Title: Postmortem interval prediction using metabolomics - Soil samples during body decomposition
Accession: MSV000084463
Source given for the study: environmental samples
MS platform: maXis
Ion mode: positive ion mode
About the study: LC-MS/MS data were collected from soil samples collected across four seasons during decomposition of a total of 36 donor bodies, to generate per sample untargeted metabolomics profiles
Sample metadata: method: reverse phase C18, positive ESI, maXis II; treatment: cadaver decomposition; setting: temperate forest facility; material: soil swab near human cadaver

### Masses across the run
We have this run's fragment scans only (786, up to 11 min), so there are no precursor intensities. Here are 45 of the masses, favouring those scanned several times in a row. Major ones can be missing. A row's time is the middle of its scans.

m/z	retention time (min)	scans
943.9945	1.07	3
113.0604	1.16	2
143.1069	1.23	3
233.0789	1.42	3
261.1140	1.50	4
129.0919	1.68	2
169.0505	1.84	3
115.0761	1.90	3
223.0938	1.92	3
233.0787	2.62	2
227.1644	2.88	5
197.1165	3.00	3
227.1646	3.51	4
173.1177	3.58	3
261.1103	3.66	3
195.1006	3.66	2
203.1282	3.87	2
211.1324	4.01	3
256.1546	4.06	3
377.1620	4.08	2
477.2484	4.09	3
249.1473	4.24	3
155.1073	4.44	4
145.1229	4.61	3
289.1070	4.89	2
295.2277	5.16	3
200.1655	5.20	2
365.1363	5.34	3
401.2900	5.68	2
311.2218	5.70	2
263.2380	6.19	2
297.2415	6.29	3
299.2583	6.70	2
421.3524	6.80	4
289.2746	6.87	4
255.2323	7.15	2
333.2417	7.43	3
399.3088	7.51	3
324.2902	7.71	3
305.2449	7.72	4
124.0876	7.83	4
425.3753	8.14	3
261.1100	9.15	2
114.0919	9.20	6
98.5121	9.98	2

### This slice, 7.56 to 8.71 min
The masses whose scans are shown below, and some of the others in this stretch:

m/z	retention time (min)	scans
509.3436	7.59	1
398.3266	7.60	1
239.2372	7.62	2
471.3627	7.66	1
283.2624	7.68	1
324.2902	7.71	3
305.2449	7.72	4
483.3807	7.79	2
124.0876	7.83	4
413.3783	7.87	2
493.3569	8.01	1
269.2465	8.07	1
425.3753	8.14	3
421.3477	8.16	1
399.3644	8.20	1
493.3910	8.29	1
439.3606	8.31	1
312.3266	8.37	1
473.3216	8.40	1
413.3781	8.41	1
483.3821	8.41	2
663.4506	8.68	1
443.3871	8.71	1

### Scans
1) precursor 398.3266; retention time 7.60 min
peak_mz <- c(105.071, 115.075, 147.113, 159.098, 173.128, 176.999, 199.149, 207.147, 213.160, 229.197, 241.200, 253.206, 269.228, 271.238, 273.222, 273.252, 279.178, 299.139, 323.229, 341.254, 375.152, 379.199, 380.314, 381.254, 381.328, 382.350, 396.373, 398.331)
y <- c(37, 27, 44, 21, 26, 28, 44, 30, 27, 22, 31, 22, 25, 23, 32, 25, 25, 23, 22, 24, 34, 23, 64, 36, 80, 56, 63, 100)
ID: Losses from the precursor: H2O to 380.314.

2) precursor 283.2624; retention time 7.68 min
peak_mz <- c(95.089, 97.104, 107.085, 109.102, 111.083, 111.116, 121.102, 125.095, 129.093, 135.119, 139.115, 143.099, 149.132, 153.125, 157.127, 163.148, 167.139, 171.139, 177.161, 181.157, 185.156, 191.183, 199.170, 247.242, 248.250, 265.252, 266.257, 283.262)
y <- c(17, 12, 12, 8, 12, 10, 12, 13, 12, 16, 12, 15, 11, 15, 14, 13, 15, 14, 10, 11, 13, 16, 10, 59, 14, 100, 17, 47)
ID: Composition C18H35O2+; not identified further.
Peak formulas, by exact mass:
  107.085 C8H11+
  109.102 C8H13+ (C10H22O2 lost)
  111.116 C8H15+ (C10H20O2 lost)
  121.102 C9H13+
  125.095 C8H13O+ (C10H22O lost)
  149.132 C11H17+
  171.139 C10H19O2+ (C8H16 lost)
  181.157 C12H21O+ (C6H14O lost)
  185.156 C11H21O2+ (C7H14 lost)
  199.170 C12H23O2+ (C6H12 lost)
  247.242 C18H31+ (2 H2O lost)
  265.252 C18H33O+ (H2O lost)
  283.262 C18H35O2+ (precursor)

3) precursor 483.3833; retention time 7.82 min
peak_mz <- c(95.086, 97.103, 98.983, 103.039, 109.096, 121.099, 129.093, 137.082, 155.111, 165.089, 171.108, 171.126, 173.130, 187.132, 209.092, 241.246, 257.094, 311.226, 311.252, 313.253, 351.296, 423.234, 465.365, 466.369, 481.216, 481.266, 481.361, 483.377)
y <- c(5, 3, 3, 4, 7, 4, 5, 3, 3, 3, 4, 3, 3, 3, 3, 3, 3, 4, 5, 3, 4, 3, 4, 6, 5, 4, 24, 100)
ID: Best ion formula, uncertain: C30H52NaO3+. Another ion of the same compound would help confirm this.

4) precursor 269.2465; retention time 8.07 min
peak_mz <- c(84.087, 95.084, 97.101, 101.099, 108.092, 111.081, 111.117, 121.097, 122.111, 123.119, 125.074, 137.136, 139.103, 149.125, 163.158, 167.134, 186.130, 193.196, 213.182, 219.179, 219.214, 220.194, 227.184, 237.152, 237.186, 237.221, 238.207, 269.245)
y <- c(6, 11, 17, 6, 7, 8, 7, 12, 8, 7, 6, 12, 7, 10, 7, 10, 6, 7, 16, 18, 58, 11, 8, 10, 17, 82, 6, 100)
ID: Likely formula C17H32O2 ([M+H]+, ion C17H33O2+).

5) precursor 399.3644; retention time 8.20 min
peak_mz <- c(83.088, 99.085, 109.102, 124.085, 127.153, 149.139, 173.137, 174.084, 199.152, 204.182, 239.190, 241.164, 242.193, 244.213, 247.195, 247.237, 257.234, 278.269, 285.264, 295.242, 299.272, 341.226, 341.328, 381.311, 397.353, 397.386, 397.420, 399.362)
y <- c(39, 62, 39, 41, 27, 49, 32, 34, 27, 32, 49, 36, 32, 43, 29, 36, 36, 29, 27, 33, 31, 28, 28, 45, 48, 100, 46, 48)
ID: Fragments with one fitting formula: 149.139 C5H17N4O+, 109.102 C8H13+.

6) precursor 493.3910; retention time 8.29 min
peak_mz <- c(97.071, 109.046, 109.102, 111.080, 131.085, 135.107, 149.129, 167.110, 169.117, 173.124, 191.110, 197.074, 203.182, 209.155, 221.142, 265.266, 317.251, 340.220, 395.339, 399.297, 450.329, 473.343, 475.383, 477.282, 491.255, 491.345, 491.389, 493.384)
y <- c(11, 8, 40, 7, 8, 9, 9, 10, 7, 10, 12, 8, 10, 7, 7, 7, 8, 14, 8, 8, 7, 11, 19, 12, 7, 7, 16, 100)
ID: Losses from the precursor: H2O to 475.383. Fragments with one fitting formula: 109.102 C8H13+.

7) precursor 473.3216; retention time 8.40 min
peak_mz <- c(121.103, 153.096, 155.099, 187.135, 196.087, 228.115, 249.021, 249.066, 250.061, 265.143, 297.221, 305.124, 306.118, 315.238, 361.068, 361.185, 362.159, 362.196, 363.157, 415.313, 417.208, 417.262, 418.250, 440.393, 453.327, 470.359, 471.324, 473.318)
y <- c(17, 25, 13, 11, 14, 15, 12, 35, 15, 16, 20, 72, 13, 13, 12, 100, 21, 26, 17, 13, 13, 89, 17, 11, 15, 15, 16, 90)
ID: Losses from the precursor: C4H8 to 417.262. Fragments with one fitting formula: 121.103 C9H13+.

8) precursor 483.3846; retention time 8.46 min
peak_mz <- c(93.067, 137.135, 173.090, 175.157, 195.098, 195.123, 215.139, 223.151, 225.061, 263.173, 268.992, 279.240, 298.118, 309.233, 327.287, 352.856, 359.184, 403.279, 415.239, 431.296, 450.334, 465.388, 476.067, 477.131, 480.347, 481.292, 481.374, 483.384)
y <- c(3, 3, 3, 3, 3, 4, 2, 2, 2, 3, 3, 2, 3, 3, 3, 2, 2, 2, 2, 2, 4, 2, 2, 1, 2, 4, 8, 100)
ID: Best ion formula, uncertain: C30H52NaO3+. Another ion of the same compound would help confirm this.

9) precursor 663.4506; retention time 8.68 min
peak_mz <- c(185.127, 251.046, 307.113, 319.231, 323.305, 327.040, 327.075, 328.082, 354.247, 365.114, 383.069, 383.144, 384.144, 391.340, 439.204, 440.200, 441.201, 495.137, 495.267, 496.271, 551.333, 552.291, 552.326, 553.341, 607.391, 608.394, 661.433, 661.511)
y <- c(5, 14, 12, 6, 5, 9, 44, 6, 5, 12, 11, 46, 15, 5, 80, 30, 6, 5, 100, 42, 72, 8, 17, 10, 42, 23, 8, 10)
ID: Level 3: C42H63O4P | [M+H]+ | Tris(2,4-di-tert-butylphenyl)phosphate or isomer | CC(C)(C)c1ccc(OP(=O)(Oc2ccc(C(C)(C)C)cc2C(C)(C)C)Oc2ccc(C(C)(C)C)cc2C(C)(C)C)c(C(C)(C)C)c1.
Peak formulas, by exact mass:
  327.075 C18H16O4P+
  383.144 C22H24O4P+
  439.204 C26H32O4P+
  495.267 C30H40O4P+ (C12H24 lost)
  551.333 C34H48O4P+ (C8H16 lost)
  607.391 C38H56O4P+ (C4H8 lost)

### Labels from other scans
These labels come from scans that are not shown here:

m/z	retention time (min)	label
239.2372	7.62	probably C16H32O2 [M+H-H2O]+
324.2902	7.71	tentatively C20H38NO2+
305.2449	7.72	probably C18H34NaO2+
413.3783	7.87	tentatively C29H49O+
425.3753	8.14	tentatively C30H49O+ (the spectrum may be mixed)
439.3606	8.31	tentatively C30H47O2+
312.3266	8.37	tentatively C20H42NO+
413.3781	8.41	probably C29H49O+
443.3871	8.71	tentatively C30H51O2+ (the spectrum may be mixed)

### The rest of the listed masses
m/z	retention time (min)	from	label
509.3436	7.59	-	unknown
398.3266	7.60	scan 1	unknown
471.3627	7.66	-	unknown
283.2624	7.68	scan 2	C18H35O2+
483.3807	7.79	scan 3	tentatively C30H52NaO3+
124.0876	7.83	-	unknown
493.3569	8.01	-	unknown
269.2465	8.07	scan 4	probably C17H32O2 [M+H]+
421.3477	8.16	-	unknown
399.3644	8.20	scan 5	unknown
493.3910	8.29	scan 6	unknown
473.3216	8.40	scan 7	unknown
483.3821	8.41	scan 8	tentatively C30H52NaO3+
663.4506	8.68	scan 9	tentatively Tris(2,4-di-tert-butylphenyl)phosphate or an isomer, C42H63O4P [M+H]+, usually a lab contaminant